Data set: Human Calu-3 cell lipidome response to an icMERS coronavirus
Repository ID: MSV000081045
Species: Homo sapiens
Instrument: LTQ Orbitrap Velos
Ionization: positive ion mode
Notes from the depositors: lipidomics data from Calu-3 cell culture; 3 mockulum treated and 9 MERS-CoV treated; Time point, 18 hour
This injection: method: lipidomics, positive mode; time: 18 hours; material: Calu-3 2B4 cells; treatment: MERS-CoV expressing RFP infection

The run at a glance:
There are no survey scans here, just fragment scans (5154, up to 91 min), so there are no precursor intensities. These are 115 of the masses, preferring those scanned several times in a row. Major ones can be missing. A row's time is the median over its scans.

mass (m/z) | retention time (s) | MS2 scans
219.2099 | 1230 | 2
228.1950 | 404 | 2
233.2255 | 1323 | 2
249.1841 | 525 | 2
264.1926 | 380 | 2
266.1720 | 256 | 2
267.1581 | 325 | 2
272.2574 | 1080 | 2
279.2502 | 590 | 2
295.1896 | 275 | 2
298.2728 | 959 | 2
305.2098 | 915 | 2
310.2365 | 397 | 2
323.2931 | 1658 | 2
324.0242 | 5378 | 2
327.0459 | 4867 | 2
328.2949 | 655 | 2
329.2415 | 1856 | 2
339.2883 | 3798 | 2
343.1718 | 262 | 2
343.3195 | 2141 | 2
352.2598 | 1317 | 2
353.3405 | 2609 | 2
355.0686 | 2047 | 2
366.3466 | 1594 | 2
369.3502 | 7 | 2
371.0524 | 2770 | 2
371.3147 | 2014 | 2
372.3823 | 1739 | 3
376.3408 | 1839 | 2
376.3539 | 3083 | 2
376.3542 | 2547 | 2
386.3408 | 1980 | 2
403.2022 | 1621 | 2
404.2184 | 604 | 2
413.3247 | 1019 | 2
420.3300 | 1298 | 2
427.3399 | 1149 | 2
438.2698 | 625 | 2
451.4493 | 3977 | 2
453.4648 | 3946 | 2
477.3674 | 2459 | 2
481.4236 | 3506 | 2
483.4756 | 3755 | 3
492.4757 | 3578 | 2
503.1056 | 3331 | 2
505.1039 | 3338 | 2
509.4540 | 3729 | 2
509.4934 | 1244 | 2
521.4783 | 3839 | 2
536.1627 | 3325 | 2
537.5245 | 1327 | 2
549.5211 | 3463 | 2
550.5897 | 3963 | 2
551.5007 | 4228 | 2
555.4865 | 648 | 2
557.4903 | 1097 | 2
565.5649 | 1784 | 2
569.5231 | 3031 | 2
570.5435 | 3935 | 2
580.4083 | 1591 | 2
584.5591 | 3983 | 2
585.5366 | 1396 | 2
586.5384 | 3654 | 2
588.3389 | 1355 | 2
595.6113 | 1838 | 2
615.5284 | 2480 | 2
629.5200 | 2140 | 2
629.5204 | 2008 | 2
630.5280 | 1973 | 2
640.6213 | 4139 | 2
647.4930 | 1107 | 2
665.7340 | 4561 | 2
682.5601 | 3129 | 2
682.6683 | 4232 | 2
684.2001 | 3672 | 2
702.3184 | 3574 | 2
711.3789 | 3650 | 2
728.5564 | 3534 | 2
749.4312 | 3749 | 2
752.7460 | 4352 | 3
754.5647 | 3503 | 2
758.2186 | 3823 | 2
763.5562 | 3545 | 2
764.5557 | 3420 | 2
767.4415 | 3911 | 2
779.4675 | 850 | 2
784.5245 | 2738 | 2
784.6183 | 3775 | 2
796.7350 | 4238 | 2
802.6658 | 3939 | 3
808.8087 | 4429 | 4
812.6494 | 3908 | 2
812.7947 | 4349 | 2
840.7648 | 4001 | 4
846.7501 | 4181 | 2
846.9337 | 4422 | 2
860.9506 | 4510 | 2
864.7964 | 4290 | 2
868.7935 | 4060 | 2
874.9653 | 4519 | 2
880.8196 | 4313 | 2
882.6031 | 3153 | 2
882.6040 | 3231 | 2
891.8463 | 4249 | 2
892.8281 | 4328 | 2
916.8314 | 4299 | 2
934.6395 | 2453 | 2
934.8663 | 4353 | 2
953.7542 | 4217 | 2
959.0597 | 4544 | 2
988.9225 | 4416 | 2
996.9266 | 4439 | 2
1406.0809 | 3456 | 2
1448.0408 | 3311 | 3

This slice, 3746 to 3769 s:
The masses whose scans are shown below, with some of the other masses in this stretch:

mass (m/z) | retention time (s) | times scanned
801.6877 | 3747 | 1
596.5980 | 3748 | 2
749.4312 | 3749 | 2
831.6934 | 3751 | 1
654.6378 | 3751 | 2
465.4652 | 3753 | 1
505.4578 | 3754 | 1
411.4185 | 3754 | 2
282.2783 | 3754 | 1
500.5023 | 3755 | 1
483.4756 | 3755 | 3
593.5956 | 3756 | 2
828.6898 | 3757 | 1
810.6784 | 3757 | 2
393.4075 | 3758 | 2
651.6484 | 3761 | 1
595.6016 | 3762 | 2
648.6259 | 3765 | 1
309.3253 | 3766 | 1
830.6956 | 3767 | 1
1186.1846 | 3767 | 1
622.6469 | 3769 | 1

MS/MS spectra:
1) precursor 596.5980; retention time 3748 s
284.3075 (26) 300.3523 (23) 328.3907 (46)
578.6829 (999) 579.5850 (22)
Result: Ion formula C38H78NO3+; adduct and structure open. A better scan would help confirm this. Some main peaks are unassigned, so the spectrum may be mixed.

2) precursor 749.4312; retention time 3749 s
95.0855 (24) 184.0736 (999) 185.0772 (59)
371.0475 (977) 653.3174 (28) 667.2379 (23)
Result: Candidate ion formulas, none certain: C41H62N2NaO9+ 0.12.

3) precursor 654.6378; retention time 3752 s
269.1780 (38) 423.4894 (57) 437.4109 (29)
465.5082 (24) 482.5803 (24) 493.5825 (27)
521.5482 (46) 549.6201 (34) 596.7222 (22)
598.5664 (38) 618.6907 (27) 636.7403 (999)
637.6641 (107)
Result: Ion formula C41H84NO4+; adduct and structure open. A better scan would help confirm this. Some main peaks are unassigned, so the spectrum may be mixed.

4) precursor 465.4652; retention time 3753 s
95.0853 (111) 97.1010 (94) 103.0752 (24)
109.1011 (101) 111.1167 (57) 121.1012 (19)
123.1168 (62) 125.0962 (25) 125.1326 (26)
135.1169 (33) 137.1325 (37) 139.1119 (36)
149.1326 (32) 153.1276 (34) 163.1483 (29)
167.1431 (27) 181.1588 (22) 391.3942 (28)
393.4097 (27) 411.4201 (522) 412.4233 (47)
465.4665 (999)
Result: Candidate ion formulas, none certain: C31H61O2+ 0.86. If C31H61O2+: fragment formulas: 411.4201 C27H55O2+, 393.4097 C27H53O+, 391.3942 C27H51O+, 181.1588 C12H21O+, 167.1431 C11H19O+, 163.1483 C12H19+, 153.1276 C10H17O+, 149.1326 C11H17+, 139.1119 C9H15O+, 137.1325 C10H17+, 135.1169 C10H15+, 125.1326 C9H17+, 125.0962 C8H13O+, 123.1168 C9H15+, 111.1167 C8H15+, 109.1011 C8H13+, 103.0752 C5H11O2+, 97.1010 C7H13+, 95.0853 C7H11+.

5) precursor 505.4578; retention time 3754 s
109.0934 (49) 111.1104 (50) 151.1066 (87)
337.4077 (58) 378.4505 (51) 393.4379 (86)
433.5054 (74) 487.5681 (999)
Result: Best ion formula, uncertain: C31H62NaO3+. Another ion of the same compound would help confirm this.

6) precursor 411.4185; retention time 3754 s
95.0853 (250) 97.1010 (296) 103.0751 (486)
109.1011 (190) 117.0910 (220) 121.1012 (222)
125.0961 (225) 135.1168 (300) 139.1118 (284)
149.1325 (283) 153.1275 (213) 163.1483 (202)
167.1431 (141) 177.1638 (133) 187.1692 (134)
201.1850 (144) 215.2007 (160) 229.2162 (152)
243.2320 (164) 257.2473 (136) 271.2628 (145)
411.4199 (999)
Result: Ion formula C27H55O2+; adduct and structure open. Estimated probability 0.91. Likely class: Fatty Acyls.
Peak formulas, by exact mass: 95.0853 C7H11+ | 97.1010 C7H13+ | 103.0751 C5H11O2+ | 109.1011 C8H13+ | 117.0910 C6H13O2+ | 121.1012 C9H13+ | 125.0961 C8H13O+ | 135.1168 C10H15+ | 139.1118 C9H15O+ | 149.1325 C11H17+ | 153.1275 C10H17O+ | 163.1483 C12H19+ | 167.1431 C11H19O+ | 177.1638 C13H21+ | 187.1692 C11H23O2+ | 201.1850 C12H25O2+ | 215.2007 C13H27O2+ | 229.2162 C14H29O2+ | 243.2320 C15H31O2+ | 257.2473 C16H33O2+ | 271.2628 C17H35O2+ | 411.4199 C27H55O2+ (precursor)

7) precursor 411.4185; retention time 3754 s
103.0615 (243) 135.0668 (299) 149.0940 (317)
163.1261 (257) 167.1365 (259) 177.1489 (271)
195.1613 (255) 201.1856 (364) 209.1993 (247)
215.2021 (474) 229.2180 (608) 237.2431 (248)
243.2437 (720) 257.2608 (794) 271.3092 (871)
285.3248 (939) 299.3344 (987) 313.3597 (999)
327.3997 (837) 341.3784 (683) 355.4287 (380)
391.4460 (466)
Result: Best ion formula, uncertain: C27H55O2+. A better scan would help confirm this. Some main peaks are unassigned, so the spectrum may be mixed.

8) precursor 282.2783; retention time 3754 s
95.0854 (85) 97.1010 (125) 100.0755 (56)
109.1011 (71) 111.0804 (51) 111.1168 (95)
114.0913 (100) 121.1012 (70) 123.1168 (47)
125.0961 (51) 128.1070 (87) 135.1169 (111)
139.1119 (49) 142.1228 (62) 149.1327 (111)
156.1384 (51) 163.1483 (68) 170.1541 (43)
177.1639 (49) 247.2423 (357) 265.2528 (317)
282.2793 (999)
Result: Lipid FA 18:1 amide (C18H35NO, [M+H]+), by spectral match. Double-bond position and branching are not determined. Class: fatty acid amide.
Peak formulas, by exact mass: 95.0854 C7H11+ | 97.1010 C7H13+ | 100.0755 C5H10NO+ | 109.1011 C8H13+ | 111.0804 C7H11O+ | 111.1168 C8H15+ | 114.0913 C6H12NO+ | 121.1012 C9H13+ | 123.1168 C9H15+ | 125.0961 C8H13O+ | 128.1070 C7H14NO+ | 135.1169 C10H15+ | 139.1119 C9H15O+ | 142.1228 C8H16NO+ | 149.1327 C11H17+ | 156.1384 C9H18NO+ | 170.1541 C10H20NO+ | 247.2423 C18H31+ (loss of H2O + NH3) | 265.2528 C18H33O+ (loss of NH3) | 282.2793 C18H36NO+ (precursor)

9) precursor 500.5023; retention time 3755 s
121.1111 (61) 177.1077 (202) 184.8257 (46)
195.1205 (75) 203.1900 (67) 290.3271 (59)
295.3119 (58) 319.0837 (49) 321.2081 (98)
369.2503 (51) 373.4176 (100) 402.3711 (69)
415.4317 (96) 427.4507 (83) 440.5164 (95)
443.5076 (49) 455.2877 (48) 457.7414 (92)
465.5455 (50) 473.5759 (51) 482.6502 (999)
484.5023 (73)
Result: Best ion formula, uncertain: C31H66NO3+. A better scan would help confirm this. Some main peaks are unassigned, so the spectrum may be mixed.

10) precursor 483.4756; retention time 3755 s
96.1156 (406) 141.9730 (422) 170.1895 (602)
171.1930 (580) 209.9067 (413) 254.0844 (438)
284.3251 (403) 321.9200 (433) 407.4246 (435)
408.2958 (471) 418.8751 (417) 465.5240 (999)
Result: Best ion formula, uncertain: C31H63O3+. A better scan would help confirm this.

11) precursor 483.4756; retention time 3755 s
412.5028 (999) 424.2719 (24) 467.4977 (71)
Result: Best ion formula, uncertain: C31H63O3+. A better scan would help confirm this. Some main peaks are unassigned, so the spectrum may be mixed.

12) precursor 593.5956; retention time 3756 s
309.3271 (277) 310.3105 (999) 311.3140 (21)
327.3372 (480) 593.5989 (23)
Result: Likely CCCCCCCCCCCCCCCCCC(=O)NCCNC(=O)CCCCCCCCCCCCCCCCC or a close isomer (C38H76N2O2, [M+H]+). Estimated probability 0.75. Likely class: Fatty Acyls.
Peak formulas, by exact mass: 309.3271 C20H41N2+ | 310.3105 C20H40NO+ | 327.3372 C20H43N2O+ | 593.5989 C38H77N2O2+ (precursor)

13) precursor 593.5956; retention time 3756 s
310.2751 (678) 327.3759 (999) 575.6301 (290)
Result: Best ion formula, uncertain: C38H77N2O2+. A better scan would help confirm this.

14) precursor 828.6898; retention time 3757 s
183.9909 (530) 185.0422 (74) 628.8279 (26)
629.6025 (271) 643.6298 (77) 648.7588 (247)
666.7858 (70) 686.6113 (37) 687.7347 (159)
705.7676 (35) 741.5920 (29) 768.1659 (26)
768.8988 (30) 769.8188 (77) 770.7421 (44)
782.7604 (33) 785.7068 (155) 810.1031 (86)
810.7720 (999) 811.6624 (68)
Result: Best ion formula, uncertain: C48H94NO9+. A better scan would help confirm this. Some main peaks are unassigned, so the spectrum may be mixed.

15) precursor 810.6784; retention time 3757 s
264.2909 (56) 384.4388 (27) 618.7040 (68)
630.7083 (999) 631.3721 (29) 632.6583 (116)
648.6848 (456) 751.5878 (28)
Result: Ion formula C48H92NO8+; adduct and structure open. A better scan would help confirm this.

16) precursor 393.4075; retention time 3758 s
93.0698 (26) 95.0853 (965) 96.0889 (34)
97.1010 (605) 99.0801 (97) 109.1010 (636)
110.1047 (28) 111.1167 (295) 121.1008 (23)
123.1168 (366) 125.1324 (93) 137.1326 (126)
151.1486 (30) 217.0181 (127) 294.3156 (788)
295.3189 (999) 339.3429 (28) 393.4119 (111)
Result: Likely formula C27H52O ([M+H]+, ion C27H53O+). Estimated probability 0.82.
Possible structures for C27H52O [M+H]+ (probability): heptacos-18-en-2-one, CCCCCCCCC=CCCCCCCCCCCCCCCCC(C)=O, p=9% | CCCCCCCCC=CCCCCCCCCCCCC(=O)CCCCC (in silico), p=4% | heptacos-18-en-10-one, CCCCCCCCC=CCCCCCCCC(=O)CCCCCCCCC, p=3% | CCCCCCCCC=CCCCCCCCCCCCCCC(=O)CCC (in silico), p=3% | something else, p=81%
Peak formulas, by exact mass: 95.0853 C7H11+ | 97.1010 C7H13+ | 99.0801 C6H11O+ | 109.1010 C8H13+ | 111.1167 C8H15+ | 123.1168 C9H15+ | 125.1324 C9H17+ | 137.1326 C10H17+ | 393.4119 C27H53O+ (precursor)

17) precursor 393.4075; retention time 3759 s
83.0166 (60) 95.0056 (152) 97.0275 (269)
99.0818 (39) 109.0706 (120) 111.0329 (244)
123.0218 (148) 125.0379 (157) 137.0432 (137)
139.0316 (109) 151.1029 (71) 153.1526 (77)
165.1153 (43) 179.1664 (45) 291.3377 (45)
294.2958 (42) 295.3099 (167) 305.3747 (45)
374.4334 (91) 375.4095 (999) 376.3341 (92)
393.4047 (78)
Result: Ion formula C27H53O+; adduct and structure open. A better scan would help confirm this. Some main peaks are unassigned, so the spectrum may be mixed.

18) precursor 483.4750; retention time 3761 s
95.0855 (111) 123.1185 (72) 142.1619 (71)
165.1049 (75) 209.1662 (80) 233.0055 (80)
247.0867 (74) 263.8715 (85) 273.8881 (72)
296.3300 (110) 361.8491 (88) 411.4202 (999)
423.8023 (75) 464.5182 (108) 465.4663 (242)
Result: Best ion formula, uncertain: C31H63O3+. Estimated probability 0.79.
Possible structures for C31H62O3 [M+H]+ (probability): Methyl 30-hydroxytriacontanoate, COC(=O)CCCCCCCCCCCCCCCCCCCCCCCCCCCCCO, p=34% | something else, p=66%
Peak formulas, by exact mass: 95.0855 C7H11+ | 411.4202 C27H55O2+ (loss of C4H8O) | 465.4663 C31H61O2+ (loss of H2O)

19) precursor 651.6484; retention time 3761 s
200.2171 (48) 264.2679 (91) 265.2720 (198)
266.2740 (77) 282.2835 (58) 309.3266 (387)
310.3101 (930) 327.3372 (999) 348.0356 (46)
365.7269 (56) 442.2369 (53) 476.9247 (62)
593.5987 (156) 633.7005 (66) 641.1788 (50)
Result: Likely inorganic or metal-containing ion. A better scan would help confirm this. Estimated probability 0.78.

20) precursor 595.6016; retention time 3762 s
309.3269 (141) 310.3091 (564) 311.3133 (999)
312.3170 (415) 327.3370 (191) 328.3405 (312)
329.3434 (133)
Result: Best ion formula, uncertain: C38H77N2O2+. The selected precursor is its M+2 isotope peak.

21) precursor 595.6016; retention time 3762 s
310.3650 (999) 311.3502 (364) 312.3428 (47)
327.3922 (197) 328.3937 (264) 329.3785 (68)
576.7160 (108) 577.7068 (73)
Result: Best ion formula, uncertain: C38H77N2O2+. The selected precursor is its M+2 isotope peak.

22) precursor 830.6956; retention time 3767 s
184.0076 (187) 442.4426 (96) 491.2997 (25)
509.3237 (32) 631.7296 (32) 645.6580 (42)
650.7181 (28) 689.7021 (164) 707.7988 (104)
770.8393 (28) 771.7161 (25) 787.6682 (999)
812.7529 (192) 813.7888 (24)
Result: Best ion formula, uncertain: C48H97NO7P+. A better scan would help confirm this. Some main peaks are unassigned, so the spectrum may be mixed.

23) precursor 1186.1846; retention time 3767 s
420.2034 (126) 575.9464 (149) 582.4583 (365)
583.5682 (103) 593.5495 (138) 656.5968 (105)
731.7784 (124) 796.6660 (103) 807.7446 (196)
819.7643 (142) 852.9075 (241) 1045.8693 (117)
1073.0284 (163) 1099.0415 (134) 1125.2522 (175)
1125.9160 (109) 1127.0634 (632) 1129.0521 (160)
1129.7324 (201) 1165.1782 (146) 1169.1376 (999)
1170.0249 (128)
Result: Best ion formula, uncertain: C76H153N4O4+. Another ion of the same compound would help confirm this. Some main peaks are unassigned, so the spectrum may be mixed.

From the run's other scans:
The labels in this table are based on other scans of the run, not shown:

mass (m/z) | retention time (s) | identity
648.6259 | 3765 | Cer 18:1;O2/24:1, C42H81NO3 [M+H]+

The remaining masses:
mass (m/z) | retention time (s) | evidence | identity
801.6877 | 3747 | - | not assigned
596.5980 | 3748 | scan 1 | probably C38H78NO3+ (the spectrum may be mixed)
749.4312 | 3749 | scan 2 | not assigned
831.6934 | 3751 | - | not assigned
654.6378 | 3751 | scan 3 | probably C41H84NO4+ (the spectrum may be mixed)
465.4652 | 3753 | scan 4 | not assigned
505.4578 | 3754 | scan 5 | tentatively C31H62NaO3+
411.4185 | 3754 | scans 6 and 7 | C27H55O2+
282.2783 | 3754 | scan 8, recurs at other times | putatively FA 18:1 amide, C18H35NO [M+H]+, usually a lab contaminant (perhaps background, or a peak's tail)
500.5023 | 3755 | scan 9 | tentatively C31H66NO3+ (the spectrum may be mixed)
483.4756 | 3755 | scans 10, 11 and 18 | tentatively C31H63O3+
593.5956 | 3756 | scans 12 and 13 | likely CCCCCCCCCCCCCCCCCC(=O)NCCNC(=O)CCCCCCCCCCCCCCCCC or an isomer, C38H76N2O2 [M+H]+, usually a lab contaminant
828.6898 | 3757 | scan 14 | tentatively C48H94NO9+ (the spectrum may be mixed)
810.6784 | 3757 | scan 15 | probably C48H92NO8+
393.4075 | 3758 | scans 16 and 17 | probably C27H52O [M+H]+
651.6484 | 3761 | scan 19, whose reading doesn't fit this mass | not assigned
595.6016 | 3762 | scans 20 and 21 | perhaps an isotope peak of C38H77N2O2+
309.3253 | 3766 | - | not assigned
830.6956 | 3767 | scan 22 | tentatively C48H97NO7P+ (the spectrum may be mixed)
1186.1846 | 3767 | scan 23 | tentatively C76H153N4O4+ (the spectrum may be mixed)
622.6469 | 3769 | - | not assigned